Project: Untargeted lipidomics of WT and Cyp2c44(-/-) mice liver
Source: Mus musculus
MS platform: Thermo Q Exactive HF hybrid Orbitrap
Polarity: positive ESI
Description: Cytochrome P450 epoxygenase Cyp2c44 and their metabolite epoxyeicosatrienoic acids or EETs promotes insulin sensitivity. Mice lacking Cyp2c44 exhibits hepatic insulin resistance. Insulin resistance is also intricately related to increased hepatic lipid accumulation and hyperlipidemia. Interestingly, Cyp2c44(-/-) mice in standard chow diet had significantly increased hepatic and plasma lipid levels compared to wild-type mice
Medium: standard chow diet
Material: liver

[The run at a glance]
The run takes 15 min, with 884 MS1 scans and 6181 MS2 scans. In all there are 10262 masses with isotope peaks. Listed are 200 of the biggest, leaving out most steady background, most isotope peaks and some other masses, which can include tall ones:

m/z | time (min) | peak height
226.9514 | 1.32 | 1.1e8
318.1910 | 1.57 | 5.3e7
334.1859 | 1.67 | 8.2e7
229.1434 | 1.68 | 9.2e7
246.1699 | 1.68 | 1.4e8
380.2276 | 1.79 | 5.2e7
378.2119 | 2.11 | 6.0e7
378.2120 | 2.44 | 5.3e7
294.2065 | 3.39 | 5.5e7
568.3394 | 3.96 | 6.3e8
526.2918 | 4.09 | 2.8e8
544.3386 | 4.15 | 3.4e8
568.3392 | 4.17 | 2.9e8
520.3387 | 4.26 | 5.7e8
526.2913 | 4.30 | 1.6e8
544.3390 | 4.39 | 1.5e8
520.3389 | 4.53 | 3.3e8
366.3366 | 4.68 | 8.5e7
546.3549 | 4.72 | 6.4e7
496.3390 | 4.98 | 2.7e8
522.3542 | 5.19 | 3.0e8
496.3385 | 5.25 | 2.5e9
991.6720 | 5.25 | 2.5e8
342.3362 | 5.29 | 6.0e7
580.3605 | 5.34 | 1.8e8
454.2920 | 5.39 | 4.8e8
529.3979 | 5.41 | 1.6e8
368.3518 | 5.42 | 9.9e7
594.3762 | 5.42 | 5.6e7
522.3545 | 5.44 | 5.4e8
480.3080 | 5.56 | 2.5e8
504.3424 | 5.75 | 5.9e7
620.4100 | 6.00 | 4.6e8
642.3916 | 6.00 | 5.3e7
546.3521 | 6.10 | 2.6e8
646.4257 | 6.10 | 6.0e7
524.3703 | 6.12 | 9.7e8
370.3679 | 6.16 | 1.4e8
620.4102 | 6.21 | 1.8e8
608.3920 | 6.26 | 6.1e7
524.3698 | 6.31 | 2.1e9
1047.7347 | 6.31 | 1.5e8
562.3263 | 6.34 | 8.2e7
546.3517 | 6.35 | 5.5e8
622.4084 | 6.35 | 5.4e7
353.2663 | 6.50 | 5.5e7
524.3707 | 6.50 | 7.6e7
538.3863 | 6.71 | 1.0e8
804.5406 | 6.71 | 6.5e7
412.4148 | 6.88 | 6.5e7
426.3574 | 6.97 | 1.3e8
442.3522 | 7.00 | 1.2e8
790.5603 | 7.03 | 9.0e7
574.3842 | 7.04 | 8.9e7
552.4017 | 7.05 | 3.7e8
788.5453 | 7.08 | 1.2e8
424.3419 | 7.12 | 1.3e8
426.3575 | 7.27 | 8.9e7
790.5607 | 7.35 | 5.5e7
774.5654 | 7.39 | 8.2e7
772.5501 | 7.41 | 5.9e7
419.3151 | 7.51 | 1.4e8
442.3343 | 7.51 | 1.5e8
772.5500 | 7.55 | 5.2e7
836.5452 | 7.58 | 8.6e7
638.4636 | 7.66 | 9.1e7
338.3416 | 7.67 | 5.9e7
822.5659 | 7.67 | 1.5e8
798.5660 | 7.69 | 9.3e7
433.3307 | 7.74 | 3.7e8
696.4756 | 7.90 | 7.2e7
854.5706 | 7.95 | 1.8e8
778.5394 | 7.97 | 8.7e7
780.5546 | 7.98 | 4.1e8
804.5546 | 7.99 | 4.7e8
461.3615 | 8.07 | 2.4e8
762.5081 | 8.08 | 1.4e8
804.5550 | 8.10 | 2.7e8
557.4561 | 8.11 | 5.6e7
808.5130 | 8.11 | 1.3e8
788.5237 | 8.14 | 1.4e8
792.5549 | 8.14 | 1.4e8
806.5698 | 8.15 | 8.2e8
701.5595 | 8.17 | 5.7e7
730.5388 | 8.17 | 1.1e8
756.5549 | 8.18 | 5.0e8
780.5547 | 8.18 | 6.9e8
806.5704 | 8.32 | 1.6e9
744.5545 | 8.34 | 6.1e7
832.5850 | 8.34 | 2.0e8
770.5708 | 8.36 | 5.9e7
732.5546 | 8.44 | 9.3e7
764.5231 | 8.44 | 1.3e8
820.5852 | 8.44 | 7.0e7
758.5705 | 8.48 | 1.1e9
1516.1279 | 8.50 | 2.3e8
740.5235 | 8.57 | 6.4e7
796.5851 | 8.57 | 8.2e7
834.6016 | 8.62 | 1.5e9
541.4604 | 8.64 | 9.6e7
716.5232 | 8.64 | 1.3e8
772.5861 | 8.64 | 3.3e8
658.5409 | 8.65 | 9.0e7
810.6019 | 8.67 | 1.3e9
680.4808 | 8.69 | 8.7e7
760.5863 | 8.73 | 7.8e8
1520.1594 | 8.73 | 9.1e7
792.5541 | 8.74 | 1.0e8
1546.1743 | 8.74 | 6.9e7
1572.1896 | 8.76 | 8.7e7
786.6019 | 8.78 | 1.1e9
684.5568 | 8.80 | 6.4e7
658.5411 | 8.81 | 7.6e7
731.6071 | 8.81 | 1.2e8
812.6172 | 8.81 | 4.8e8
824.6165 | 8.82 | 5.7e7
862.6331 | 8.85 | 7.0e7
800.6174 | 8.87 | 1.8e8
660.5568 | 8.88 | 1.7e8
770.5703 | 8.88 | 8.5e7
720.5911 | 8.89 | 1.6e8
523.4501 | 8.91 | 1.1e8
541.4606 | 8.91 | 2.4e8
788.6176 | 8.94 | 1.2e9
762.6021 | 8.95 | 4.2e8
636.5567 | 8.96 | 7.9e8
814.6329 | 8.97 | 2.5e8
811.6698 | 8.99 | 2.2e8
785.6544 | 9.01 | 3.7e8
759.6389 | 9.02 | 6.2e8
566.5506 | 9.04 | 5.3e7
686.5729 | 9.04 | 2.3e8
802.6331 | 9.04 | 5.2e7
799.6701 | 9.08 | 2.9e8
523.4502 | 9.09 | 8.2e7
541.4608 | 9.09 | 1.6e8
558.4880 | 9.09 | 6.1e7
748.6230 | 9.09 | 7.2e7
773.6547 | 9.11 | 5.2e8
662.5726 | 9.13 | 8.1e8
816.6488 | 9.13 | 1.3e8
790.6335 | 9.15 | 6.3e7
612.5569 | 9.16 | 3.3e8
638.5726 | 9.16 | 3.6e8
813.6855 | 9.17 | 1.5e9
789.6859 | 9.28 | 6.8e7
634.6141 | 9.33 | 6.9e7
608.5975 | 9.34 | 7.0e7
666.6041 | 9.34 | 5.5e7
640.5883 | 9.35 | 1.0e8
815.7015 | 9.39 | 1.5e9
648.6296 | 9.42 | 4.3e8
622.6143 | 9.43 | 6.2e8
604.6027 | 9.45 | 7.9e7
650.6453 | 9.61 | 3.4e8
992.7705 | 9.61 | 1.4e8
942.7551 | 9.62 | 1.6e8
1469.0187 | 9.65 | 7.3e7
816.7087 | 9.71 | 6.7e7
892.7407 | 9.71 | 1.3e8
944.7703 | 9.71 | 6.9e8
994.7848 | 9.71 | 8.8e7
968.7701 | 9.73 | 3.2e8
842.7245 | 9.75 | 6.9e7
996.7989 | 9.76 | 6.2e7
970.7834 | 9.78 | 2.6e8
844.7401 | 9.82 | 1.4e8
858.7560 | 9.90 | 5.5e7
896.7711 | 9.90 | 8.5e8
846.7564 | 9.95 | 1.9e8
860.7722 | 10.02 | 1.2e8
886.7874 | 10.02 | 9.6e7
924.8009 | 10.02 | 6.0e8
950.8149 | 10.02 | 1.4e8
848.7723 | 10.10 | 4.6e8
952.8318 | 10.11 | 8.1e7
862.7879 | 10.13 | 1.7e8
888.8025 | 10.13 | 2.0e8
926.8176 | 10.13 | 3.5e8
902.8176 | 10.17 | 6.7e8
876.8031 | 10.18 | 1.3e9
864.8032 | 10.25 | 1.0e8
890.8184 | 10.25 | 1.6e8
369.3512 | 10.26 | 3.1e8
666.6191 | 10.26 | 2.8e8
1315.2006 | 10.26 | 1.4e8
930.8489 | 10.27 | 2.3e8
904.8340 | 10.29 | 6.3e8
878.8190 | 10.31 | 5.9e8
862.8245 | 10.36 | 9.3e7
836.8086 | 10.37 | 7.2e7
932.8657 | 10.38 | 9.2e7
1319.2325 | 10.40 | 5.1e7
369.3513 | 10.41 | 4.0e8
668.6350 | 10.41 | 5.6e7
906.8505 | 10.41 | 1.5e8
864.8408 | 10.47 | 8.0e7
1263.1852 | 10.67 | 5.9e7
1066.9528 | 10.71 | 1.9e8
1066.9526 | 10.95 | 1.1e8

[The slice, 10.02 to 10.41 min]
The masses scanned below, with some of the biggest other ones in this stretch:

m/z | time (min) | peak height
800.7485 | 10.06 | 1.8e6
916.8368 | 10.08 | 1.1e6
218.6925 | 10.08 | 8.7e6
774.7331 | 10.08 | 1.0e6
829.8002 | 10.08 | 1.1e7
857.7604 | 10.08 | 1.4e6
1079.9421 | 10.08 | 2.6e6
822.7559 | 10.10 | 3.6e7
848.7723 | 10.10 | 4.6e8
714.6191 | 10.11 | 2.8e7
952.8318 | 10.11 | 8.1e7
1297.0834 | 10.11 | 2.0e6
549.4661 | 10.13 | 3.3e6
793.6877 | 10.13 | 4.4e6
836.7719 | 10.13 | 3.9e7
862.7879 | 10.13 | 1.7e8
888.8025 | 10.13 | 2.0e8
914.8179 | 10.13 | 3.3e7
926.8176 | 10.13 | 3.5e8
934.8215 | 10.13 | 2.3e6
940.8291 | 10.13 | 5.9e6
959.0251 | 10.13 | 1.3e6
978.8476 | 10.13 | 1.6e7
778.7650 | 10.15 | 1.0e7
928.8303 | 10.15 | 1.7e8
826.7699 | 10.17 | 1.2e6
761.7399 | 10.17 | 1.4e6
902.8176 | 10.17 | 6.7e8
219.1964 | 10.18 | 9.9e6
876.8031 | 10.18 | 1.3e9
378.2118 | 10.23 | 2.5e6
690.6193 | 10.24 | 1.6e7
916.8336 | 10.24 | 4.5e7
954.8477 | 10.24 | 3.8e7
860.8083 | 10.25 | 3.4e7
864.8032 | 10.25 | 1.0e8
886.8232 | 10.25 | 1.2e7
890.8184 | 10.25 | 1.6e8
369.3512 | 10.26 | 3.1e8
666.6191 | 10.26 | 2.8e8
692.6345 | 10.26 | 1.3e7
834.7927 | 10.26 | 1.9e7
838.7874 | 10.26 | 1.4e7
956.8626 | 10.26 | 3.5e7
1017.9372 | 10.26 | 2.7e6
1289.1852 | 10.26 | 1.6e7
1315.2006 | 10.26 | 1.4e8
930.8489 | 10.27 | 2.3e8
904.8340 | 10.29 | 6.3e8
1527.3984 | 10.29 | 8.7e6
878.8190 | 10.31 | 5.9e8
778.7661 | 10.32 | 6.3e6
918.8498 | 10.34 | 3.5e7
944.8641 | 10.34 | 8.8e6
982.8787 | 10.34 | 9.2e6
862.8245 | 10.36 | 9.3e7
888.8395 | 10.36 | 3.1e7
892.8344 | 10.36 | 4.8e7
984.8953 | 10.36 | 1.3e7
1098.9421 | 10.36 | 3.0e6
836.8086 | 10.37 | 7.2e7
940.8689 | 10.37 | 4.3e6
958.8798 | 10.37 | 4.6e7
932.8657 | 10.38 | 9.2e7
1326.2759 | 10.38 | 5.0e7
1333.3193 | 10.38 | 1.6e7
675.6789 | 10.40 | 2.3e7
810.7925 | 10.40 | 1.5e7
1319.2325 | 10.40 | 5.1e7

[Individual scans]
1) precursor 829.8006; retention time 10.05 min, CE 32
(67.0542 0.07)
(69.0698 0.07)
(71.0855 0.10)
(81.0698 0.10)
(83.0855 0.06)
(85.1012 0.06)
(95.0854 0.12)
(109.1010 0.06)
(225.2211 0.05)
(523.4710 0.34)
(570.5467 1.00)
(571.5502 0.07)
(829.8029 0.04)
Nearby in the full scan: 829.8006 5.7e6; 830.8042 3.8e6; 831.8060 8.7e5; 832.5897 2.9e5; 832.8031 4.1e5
Small ions: 109.1010 C8H13+, 95.0854 C7H11+, 85.1012 C6H13+, 83.0855 C6H11+, 81.0698 C6H9+, 71.0855 C5H11+, 69.0698 C5H9+, 67.0542 C5H7+. Formula: undetermined. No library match.

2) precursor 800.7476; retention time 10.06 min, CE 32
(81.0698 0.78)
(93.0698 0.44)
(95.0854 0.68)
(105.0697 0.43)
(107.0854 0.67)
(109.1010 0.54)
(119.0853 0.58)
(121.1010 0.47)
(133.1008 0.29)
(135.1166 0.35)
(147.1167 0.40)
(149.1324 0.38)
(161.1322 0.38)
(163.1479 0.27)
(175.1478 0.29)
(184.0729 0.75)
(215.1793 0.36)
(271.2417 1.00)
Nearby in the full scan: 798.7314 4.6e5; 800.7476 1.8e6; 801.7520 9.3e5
Small ions: 163.1479 C12H19+, 161.1322 C12H17+, 149.1324 C11H17+, 147.1167 C11H15+, 135.1166 C10H15+, 133.1008 C10H13+, 119.0853 C9H11+, 109.1010 C8H13+, 107.0854 C8H11+, 105.0697 C8H9+, 95.0854 C7H11+, 93.0698 C7H9+, 81.0698 C6H9+. Formula: undetermined. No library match.

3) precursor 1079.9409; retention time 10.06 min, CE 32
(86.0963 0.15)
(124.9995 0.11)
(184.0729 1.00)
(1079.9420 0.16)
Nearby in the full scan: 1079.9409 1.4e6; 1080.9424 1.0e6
Best ion formula, uncertain: C65H128N2O7P+. Estimated probability 0.71.
Annotated peaks:
- 1079.9420 C65H128N2O7P+ precursor
- 184.0729 C5H15NO4P+
- 124.9995 C2H6O4P+
- 86.0963 C5H12N+

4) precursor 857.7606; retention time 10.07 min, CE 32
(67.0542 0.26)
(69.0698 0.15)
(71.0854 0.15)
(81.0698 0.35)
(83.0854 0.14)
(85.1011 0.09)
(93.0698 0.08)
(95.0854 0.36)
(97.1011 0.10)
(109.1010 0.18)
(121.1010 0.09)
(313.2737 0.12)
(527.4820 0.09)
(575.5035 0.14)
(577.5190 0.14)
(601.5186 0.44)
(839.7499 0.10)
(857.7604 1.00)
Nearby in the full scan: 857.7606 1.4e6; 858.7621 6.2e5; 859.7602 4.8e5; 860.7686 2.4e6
Ion C55H101O6+, likely [M+H]+ of C55H100O6; structure open. Estimated probability 0.84.
Annotated peaks:
- 857.7604 C55H101O6+ precursor
- 839.7499 C55H99O5+
- 601.5186 C39H69O4+
- 577.5190 C37H69O4+
- 575.5035 C37H67O4+
- 527.4820 C36H63O2+
- 313.2737 C19H37O3+
- 109.1010 C8H13+
- 97.1011 C7H13+
- 95.0854 C7H11+
- 93.0698 C7H9+
- 85.1011 C6H13+
- 83.0854 C6H11+
- 81.0698 C6H9+
- 71.0854 C5H11+
- 69.0698 C5H9+
- 67.0542 C5H7+

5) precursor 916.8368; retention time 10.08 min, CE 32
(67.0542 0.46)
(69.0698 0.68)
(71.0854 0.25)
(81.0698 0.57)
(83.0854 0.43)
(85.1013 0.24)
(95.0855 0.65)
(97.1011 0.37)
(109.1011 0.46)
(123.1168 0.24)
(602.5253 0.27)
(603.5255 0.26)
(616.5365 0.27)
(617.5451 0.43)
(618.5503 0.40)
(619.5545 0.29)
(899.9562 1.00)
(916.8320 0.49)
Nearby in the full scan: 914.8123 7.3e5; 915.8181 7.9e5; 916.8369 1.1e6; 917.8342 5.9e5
Ion formula C58H110NO6+; adduct and structure open. Estimated probability 1.00.
Annotated peaks:
- 916.8320 C58H110NO6+ precursor
- 619.5545 C39H73NO4+•
- 602.5253 C39H70O4+•
- 109.1011 C8H13+
- 97.1011 C7H13+
- 95.0855 C7H11+
- 85.1013 C6H13+
- 83.0854 C6H11+
- 81.0698 C6H9+
- 71.0854 C5H11+
- 69.0698 C5H9+
- 67.0542 C5H7+

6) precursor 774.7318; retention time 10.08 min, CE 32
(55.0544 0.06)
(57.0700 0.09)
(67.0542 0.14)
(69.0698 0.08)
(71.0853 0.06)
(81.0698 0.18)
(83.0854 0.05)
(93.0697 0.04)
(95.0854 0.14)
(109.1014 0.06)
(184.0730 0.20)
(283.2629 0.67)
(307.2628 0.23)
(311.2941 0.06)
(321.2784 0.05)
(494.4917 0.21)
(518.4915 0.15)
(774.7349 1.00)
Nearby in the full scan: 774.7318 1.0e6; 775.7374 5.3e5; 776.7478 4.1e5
Small ions: 109.1014 C8H13+, 95.0854 C7H11+, 93.0697 C7H9+, 83.0854 C6H11+, 81.0698 C6H9+, 71.0853 C5H11+, 69.0698 C5H9+, 67.0542 C5H7+, 57.0700 C4H9+, 55.0544 C4H7+. Formula: undetermined. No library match.

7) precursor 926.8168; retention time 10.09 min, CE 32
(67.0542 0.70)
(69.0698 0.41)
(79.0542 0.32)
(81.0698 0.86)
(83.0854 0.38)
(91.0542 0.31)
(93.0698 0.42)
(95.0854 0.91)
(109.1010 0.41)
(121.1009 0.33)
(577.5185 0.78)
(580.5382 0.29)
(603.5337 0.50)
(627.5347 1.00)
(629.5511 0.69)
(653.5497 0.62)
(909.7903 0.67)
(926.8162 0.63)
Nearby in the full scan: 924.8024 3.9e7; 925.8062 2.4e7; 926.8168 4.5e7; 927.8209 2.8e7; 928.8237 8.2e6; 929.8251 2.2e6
Ion formula C59H108NO6+; adduct and structure open. Estimated probability 1.00.
Annotated peaks:
- 926.8162 C59H108NO6+ precursor
- 909.7903 C59H105O6+
- 653.5497 C43H73O4+
- 629.5511 C41H73O4+
- 627.5347 C41H71O4+
- 603.5337 C39H71O4+
- 577.5185 C37H69O4+
- 109.1010 C8H13+
- 95.0854 C7H11+
- 93.0698 C7H9+
- 91.0542 C7H7+
- 83.0854 C6H11+
- 81.0698 C6H9+
- 79.0542 C6H7+
- 69.0698 C5H9+
- 67.0542 C5H7+

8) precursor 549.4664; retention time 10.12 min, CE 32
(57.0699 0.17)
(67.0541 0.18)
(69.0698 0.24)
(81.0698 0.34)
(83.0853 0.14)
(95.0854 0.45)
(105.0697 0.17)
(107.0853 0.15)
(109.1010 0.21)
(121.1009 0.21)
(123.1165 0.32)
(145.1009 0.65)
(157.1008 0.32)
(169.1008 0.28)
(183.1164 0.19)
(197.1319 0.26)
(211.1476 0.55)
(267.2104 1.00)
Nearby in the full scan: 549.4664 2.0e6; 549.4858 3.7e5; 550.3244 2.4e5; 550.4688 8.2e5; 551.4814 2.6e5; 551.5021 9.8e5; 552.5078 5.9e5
Best ion formula, uncertain: C38H61O2+. Estimated probability 0.86.
Annotated peaks:
- 267.2104 C20H27+
- 211.1476 C16H19+
- 197.1319 C15H17+
- 183.1164 C14H15+
- 169.1008 C13H13+
- 157.1008 C12H13+
- 145.1009 C11H13+
- 109.1010 C8H13+
- 107.0853 C8H11+
- 105.0697 C8H9+
- 95.0854 C7H11+
- 83.0853 C6H11+
- 81.0698 C6H9+
- 69.0698 C5H9+
- 67.0541 C5H7+
- 57.0699 C4H9+

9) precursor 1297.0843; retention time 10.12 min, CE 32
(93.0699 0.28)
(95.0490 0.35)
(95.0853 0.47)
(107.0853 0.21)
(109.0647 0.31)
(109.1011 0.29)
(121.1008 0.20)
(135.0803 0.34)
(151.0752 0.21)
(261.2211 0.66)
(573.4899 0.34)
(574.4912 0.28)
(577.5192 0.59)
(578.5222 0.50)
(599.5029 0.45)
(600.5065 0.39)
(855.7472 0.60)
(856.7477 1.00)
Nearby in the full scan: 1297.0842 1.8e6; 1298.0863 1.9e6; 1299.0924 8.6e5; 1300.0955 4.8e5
Small ions: 109.1011 C8H13+, 107.0853 C8H11+, 95.0853 C7H11+, 93.0699 C7H9+. Formula: undetermined. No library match.

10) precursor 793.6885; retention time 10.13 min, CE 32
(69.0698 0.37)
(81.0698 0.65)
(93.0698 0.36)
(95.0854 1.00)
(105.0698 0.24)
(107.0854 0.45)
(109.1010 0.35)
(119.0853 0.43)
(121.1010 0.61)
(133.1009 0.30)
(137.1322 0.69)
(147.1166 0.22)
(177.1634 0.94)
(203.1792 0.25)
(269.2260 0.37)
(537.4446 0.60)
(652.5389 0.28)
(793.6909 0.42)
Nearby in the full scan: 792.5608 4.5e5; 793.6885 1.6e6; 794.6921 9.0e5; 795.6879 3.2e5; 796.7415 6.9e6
Small ions: 147.1166 C11H15+, 137.1322 C10H17+, 133.1009 C10H13+, 119.0853 C9H11+, 109.1010 C8H13+, 107.0854 C8H11+, 105.0698 C8H9+, 95.0854 C7H11+, 93.0698 C7H9+, 81.0698 C6H9+, 69.0698 C5H9+. Formula: undetermined. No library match.

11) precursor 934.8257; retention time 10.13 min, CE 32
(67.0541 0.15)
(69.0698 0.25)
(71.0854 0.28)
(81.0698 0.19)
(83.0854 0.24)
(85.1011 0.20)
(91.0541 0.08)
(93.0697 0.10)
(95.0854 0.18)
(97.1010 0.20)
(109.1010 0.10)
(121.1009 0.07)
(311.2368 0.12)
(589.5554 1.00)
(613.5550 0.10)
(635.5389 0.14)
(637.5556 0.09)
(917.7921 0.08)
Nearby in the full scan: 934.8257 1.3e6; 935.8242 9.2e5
Best ion formula, uncertain: C61H108NO5+.
Annotated peaks:
- 917.7921 C61H105O5+
- 637.5556 C43H73O3+
- 635.5389 C43H71O3+
- 613.5550 C41H73O3+
- 589.5554 C39H73O3+
- 311.2368 C22H31O+
- 109.1010 C8H13+
- 97.1010 C7H13+
- 95.0854 C7H11+
- 93.0697 C7H9+
- 91.0541 C7H7+
- 85.1011 C6H13+
- 83.0854 C6H11+
- 81.0698 C6H9+
- 71.0854 C5H11+
- 69.0698 C5H9+
- 67.0541 C5H7+

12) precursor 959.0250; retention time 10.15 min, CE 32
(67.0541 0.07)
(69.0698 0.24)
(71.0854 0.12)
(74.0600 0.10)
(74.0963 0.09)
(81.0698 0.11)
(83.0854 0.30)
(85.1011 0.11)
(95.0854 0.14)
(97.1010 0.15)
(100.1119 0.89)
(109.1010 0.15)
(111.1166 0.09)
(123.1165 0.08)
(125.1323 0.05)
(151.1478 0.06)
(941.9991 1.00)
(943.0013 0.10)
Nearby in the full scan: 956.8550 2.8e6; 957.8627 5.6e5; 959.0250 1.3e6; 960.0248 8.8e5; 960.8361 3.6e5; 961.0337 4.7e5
Precursor loses NH3 to 941.9991. Small ions: 151.1478 C11H19+, 111.1166 C8H15+, 109.1010 C8H13+, 100.1119 C6H14N+, 97.1010 C7H13+, 95.0854 C7H11+, 85.1011 C6H13+, 83.0854 C6H11+, 81.0698 C6H9+, 74.0963 C4H12N+, 74.0600 C3H8NO+, 71.0854 C5H11+, 69.0698 C5H9+, 67.0541 C5H7+. Formula: undetermined. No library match.

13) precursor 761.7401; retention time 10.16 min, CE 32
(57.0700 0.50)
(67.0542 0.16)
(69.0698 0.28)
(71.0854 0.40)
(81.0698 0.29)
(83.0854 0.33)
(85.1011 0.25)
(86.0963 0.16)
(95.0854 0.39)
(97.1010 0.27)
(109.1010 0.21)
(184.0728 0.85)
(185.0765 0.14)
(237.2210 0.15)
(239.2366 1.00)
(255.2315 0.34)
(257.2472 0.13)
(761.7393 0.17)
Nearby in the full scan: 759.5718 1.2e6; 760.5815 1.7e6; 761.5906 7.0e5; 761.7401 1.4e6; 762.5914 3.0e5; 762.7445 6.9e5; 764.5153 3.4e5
Small ions: 109.1010 C8H13+, 97.1010 C7H13+, 95.0854 C7H11+, 86.0963 C5H12N+, 85.1011 C6H13+, 83.0854 C6H11+, 81.0698 C6H9+, 71.0854 C5H11+, 69.0698 C5H9+, 67.0542 C5H7+, 57.0700 C4H9+. Formula: undetermined. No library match.

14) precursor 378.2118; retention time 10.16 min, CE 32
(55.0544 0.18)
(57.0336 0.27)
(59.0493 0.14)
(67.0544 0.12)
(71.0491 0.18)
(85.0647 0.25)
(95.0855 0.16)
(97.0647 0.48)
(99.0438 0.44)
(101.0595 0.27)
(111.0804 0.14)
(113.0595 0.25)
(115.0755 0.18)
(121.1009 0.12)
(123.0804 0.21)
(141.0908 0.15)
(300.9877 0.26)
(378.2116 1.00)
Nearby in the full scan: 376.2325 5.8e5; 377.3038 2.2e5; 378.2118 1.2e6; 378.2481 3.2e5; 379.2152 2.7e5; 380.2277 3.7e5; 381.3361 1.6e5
Best ion formula, uncertain: C17H32NO8+. Estimated probability 0.53.
Annotated peaks:
- 378.2116 C17H32NO8+ precursor
- 141.0908 C8H13O2+
- 115.0755 C6H11O2+
- 113.0595 C6H9O2+
- 111.0804 C7H11O+
- 101.0595 C5H9O2+
- 99.0438 C5H7O2+
- 97.0647 C6H9O+
- 95.0855 C7H11+
- 85.0647 C5H9O+
- 71.0491 C4H7O+
- 67.0544 C5H7+
- 59.0493 C3H7O+
- 57.0336 C3H5O+
- 55.0544 C4H7+

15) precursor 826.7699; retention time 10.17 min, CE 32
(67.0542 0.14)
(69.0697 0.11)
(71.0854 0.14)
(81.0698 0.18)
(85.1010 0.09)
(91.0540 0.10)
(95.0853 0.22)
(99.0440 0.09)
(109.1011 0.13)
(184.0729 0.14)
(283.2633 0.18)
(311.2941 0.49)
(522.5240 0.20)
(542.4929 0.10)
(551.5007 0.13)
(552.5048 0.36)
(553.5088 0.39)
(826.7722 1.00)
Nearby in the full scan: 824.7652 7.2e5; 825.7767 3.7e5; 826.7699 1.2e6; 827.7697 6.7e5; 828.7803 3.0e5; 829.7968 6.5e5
Small ions: 109.1011 C8H13+, 95.0853 C7H11+, 91.0540 C7H7+, 85.1010 C6H13+, 81.0698 C6H9+, 71.0854 C5H11+, 69.0697 C5H9+, 67.0542 C5H7+. Often a marker: 91.0540 (benzyl or tropylium); isomers are possible. Formula: undetermined. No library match.

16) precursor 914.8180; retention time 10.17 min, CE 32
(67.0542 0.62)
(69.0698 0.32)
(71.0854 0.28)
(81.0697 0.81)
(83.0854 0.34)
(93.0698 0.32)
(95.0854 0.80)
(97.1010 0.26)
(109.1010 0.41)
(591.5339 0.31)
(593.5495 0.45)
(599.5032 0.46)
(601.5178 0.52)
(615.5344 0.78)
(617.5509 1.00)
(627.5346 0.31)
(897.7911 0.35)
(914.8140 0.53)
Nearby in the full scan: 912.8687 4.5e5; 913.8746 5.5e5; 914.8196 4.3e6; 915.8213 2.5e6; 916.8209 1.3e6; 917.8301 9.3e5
[M+NH4]+ of TG 55:4, C58H104O6 (rule-based lipid annotation). Only the total of carbons and double bonds is known.
Annotated peaks:
- 914.8140 C58H108NO6+ precursor
- 897.7911 C58H105O6+
- 627.5346 C41H71O4+
- 617.5509 C40H73O4+
- 615.5344 C40H71O4+
- 601.5178 C39H69O4+
- 599.5032 C39H67O4+
- 593.5495 C38H73O4+
- 591.5339 C38H71O4+
- 109.1010 C8H13+
- 97.1010 C7H13+
- 95.0854 C7H11+
- 93.0698 C7H9+
- 83.0854 C6H11+
- 81.0697 C6H9+
- 71.0854 C5H11+
- 69.0698 C5H9+
- 67.0542 C5H7+

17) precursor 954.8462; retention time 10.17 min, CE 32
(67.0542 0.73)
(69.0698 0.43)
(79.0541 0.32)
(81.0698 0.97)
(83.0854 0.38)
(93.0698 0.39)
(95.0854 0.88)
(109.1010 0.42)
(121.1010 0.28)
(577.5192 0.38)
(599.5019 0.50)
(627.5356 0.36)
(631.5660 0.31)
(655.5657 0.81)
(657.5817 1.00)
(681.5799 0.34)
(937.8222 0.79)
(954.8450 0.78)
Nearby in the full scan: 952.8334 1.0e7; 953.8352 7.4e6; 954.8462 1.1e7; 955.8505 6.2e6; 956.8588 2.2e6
Level 3: TG 58:5 | C61H108O6 | [M+NH4]+.
Annotated peaks:
- 954.8450 C61H112NO6+ precursor
- 937.8222 C61H109O6+
- 681.5799 C45H77O4+
- 657.5817 C43H77O4+
- 655.5657 C43H75O4+
- 631.5660 C41H75O4+
- 627.5356 C41H71O4+
- 599.5019 C39H67O4+
- 577.5192 C37H69O4+
- 109.1010 C8H13+
- 95.0854 C7H11+
- 93.0698 C7H9+
- 83.0854 C6H11+
- 81.0698 C6H9+
- 79.0541 C6H7+
- 69.0698 C5H9+
- 67.0542 C5H7+

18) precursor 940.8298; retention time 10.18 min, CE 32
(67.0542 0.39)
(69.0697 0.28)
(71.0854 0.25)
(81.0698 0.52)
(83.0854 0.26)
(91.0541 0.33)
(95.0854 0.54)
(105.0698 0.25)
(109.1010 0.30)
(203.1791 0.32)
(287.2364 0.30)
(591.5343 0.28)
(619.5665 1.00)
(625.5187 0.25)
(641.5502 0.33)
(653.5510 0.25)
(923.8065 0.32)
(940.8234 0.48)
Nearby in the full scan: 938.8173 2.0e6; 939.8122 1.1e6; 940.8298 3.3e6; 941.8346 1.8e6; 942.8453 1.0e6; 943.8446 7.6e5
Lipid: TG 57:5 (C60H106O6, [M+NH4]+). Only the total of carbons and double bonds is known.
Annotated peaks:
- 940.8234 C60H110NO6+ precursor
- 923.8065 C60H107O6+
- 653.5510 C43H73O4+
- 641.5502 C42H73O4+
- 625.5187 C41H69O4+
- 619.5665 C40H75O4+
- 591.5343 C38H71O4+
- 287.2364 C20H31O+
- 203.1791 C15H23+
- 109.1010 C8H13+
- 105.0698 C8H9+
- 95.0854 C7H11+
- 91.0541 C7H7+
- 83.0854 C6H11+
- 81.0698 C6H9+
- 71.0854 C5H11+
- 69.0697 C5H9+
- 67.0542 C5H7+

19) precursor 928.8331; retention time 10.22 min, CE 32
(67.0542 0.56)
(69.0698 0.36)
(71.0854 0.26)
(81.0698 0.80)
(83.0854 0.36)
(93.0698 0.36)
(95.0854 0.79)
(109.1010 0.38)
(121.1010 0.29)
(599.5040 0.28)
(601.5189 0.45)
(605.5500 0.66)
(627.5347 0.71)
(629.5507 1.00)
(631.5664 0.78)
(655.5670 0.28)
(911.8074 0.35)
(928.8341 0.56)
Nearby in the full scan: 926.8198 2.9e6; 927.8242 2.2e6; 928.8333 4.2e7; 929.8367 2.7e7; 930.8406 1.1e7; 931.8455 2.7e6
[M+NH4]+ of TG 56:4, C59H106O6 (rule-based lipid annotation). Sum composition; the individual chains are not resolved.
Annotated peaks:
- 928.8341 C59H110NO6+ precursor
- 911.8074 C59H107O6+
- 655.5670 C43H75O4+
- 631.5664 C41H75O4+
- 629.5507 C41H73O4+
- 627.5347 C41H71O4+
- 605.5500 C39H73O4+
- 601.5189 C39H69O4+
- 599.5040 C39H67O4+
- 109.1010 C8H13+
- 95.0854 C7H11+
- 93.0698 C7H9+
- 83.0854 C6H11+
- 81.0698 C6H9+
- 71.0854 C5H11+
- 69.0698 C5H9+
- 67.0542 C5H7+

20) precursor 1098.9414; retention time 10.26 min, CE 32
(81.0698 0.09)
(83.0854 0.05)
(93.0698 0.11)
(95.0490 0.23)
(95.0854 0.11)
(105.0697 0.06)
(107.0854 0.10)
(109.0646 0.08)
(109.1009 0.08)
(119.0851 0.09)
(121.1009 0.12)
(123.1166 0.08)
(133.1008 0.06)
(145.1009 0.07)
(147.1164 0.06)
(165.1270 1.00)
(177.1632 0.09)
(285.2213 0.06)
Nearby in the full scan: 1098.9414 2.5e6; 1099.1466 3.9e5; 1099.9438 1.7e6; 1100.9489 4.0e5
Small ions: 147.1164 C11H15+, 145.1009 C11H13+, 133.1008 C10H13+, 119.0851 C9H11+, 109.1009 C8H13+, 107.0854 C8H11+, 105.0697 C8H9+, 95.0854 C7H11+, 93.0698 C7H9+, 83.0854 C6H11+, 81.0698 C6H9+. Formula: undetermined. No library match.

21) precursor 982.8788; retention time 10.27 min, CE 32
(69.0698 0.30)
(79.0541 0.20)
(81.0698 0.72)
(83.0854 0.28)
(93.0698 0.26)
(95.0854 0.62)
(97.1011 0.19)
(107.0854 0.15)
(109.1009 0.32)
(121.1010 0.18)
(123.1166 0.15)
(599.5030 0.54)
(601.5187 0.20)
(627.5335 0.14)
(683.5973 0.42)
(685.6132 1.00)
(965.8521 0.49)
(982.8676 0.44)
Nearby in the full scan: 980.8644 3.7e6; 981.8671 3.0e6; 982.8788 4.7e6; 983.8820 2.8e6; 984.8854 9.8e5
Level 3: TG 60:5 | C63H112O6 | [M+NH4]+.
Annotated peaks:
- 982.8676 C63H116NO6+ precursor
- 965.8521 C63H113O6+
- 685.6132 C45H81O4+
- 683.5973 C45H79O4+
- 627.5335 C41H71O4+
- 601.5187 C39H69O4+
- 599.5030 C39H67O4+
- 109.1009 C8H13+
- 107.0854 C8H11+
- 97.1011 C7H13+
- 95.0854 C7H11+
- 93.0698 C7H9+
- 83.0854 C6H11+
- 81.0698 C6H9+
- 79.0541 C6H7+
- 69.0698 C5H9+

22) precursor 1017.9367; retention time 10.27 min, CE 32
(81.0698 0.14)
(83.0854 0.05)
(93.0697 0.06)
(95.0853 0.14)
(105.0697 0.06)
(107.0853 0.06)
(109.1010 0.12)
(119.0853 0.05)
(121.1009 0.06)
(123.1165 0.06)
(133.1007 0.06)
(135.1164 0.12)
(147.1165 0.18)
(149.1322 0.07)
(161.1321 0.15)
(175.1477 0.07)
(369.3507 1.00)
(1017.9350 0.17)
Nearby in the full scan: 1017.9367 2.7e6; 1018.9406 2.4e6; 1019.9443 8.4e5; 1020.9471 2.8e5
Small ions: 161.1321 C12H17+, 149.1322 C11H17+, 147.1165 C11H15+, 135.1164 C10H15+, 133.1007 C10H13+, 119.0853 C9H11+, 109.1010 C8H13+, 107.0853 C8H11+, 105.0697 C8H9+, 95.0853 C7H11+, 93.0697 C7H9+, 83.0854 C6H11+, 81.0698 C6H9+. Formula: undetermined. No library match.

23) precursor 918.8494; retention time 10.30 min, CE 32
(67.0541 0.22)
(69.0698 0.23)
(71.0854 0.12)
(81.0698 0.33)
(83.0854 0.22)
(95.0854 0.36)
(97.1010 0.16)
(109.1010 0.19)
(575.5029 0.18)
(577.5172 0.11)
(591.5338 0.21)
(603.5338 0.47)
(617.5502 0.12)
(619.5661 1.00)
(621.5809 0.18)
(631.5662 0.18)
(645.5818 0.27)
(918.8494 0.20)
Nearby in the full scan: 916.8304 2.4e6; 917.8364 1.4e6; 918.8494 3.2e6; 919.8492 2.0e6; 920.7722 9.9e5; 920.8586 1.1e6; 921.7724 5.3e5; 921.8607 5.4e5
Level 3: TG 55:2 | C58H108O6 | [M+NH4]+.
Annotated peaks:
- 918.8494 C58H112NO6+ precursor
- 645.5818 C42H77O4+
- 631.5662 C41H75O4+
- 621.5809 C40H77O4+
- 619.5661 C40H75O4+
- 617.5502 C40H73O4+
- 603.5338 C39H71O4+
- 591.5338 C38H71O4+
- 577.5172 C37H69O4+
- 575.5029 C37H67O4+
- 109.1010 C8H13+
- 97.1010 C7H13+
- 95.0854 C7H11+
- 83.0854 C6H11+
- 81.0698 C6H9+
- 71.0854 C5H11+
- 69.0698 C5H9+
- 67.0541 C5H7+

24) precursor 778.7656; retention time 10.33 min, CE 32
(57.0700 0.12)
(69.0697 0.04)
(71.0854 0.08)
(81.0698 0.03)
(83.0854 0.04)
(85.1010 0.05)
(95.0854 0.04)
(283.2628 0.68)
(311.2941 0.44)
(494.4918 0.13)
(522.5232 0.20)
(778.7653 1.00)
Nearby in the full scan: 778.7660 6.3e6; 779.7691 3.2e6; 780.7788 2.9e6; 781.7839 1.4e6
Best ion formula, uncertain: C50H100NO4+. Estimated probability 0.76.
Annotated peaks:
- 778.7653 C50H100NO4+ precursor
- 522.5232 C34H68NO2+
- 494.4918 C32H64NO2+
- 311.2941 C20H39O2+
- 283.2628 C18H35O2+
- 95.0854 C7H11+
- 85.1010 C6H13+
- 83.0854 C6H11+
- 81.0698 C6H9+
- 71.0854 C5H11+
- 69.0697 C5H9+
- 57.0700 C4H9+

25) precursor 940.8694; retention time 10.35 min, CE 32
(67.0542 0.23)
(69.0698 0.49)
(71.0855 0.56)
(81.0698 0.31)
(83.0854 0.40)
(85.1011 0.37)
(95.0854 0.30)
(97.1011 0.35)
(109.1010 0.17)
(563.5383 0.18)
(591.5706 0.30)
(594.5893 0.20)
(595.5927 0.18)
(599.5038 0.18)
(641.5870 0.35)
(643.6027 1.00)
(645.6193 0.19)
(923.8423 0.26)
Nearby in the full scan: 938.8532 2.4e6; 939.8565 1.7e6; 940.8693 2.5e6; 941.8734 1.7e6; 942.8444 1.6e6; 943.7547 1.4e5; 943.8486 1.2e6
Ion C61H114NO5+, likely [M+NH4]+ of C61H110O5; structure open. Estimated probability 0.78.
Annotated peaks:
- 923.8423 C61H111O5+
- 645.6193 C43H81O3+
- 643.6027 C43H79O3+
- 641.5870 C43H77O3+
- 599.5038 C39H67O4+
- 591.5706 C39H75O3+
- 563.5383 C37H71O3+
- 109.1010 C8H13+
- 97.1011 C7H13+
- 95.0854 C7H11+
- 85.1011 C6H13+
- 83.0854 C6H11+
- 81.0698 C6H9+
- 71.0855 C5H11+
- 69.0698 C5H9+
- 67.0542 C5H7+

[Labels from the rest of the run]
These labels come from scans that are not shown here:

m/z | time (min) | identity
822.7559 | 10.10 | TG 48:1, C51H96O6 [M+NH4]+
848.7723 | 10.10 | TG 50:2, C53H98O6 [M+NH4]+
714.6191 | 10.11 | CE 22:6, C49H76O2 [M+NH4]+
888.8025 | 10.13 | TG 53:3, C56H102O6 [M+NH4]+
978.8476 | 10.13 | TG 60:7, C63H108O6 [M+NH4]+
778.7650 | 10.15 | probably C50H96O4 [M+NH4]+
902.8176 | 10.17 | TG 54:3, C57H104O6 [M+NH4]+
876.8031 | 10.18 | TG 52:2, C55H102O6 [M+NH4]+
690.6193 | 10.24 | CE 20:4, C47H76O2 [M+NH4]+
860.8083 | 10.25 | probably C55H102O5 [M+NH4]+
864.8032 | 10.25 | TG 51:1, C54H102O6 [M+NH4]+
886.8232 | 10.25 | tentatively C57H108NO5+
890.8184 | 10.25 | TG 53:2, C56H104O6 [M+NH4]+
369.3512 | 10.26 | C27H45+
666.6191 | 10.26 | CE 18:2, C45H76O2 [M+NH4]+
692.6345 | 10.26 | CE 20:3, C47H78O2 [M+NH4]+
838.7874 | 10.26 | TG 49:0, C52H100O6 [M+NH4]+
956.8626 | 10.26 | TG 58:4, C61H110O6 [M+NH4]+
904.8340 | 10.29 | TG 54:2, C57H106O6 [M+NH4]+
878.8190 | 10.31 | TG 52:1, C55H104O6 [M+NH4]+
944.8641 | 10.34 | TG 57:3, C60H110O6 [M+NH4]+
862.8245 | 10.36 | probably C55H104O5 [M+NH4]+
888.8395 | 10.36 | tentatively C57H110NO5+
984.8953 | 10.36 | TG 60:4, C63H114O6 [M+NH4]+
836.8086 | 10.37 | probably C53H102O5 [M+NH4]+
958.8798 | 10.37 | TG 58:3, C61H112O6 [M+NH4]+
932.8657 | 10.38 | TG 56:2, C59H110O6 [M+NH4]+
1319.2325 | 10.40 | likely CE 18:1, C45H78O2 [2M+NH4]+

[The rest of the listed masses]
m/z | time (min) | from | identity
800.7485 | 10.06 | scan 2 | not assigned
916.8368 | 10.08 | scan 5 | C58H110NO6+
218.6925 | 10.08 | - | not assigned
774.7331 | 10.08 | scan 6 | not assigned
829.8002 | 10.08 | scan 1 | not assigned
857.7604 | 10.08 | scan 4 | probably C55H100O6 [M+H]+
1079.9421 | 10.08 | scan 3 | tentatively C65H128N2O7P+
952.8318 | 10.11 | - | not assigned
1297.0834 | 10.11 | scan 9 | not assigned
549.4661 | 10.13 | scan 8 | tentatively C38H61O2+
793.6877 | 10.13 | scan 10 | not assigned
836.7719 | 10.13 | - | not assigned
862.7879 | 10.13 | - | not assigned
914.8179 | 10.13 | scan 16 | TG 55:4, C58H104O6 [M+NH4]+
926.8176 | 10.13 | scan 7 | C59H108NO6+
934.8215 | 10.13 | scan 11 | tentatively C61H108NO5+
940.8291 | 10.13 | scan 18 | TG 57:5, C60H106O6 [M+NH4]+
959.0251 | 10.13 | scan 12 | not assigned
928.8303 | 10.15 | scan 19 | TG 56:4, C59H106O6 [M+NH4]+
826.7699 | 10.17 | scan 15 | not assigned
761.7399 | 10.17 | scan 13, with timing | probably [M+H]+ of the molecule that gives 778.7650 (C50H96O4)
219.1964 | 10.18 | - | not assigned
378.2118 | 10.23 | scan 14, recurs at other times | tentatively C17H32NO8+ (perhaps background, or a peak's tail)
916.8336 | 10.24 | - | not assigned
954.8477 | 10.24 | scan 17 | TG 58:5, C61H108O6 [M+NH4]+
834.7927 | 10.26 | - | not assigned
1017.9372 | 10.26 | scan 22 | not assigned
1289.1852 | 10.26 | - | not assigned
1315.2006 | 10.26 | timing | probably [2M+NH4]+ of the molecule that gives 666.6191 (CE 18:2)
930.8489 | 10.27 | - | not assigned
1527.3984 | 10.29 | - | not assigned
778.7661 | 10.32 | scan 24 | tentatively C50H100NO4+
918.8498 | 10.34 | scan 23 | TG 55:2, C58H108O6 [M+NH4]+
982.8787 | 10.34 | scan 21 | TG 60:5, C63H112O6 [M+NH4]+
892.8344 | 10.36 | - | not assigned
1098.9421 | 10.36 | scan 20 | not assigned
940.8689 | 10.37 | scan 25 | probably C61H110O5 [M+NH4]+
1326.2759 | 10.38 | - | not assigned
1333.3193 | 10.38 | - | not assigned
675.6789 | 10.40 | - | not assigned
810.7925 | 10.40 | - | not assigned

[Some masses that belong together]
- At 10.15 min, 2 masses probably come from one molecule, C50H96O4: 778.7650 [M+NH4]+ and 761.7399 [M+H]+.
- At 10.26 min, 2 masses probably come from one molecule, CE 18:2 (C45H76O2): 666.6191 [M+NH4]+ and 1315.2006 [2M+NH4]+.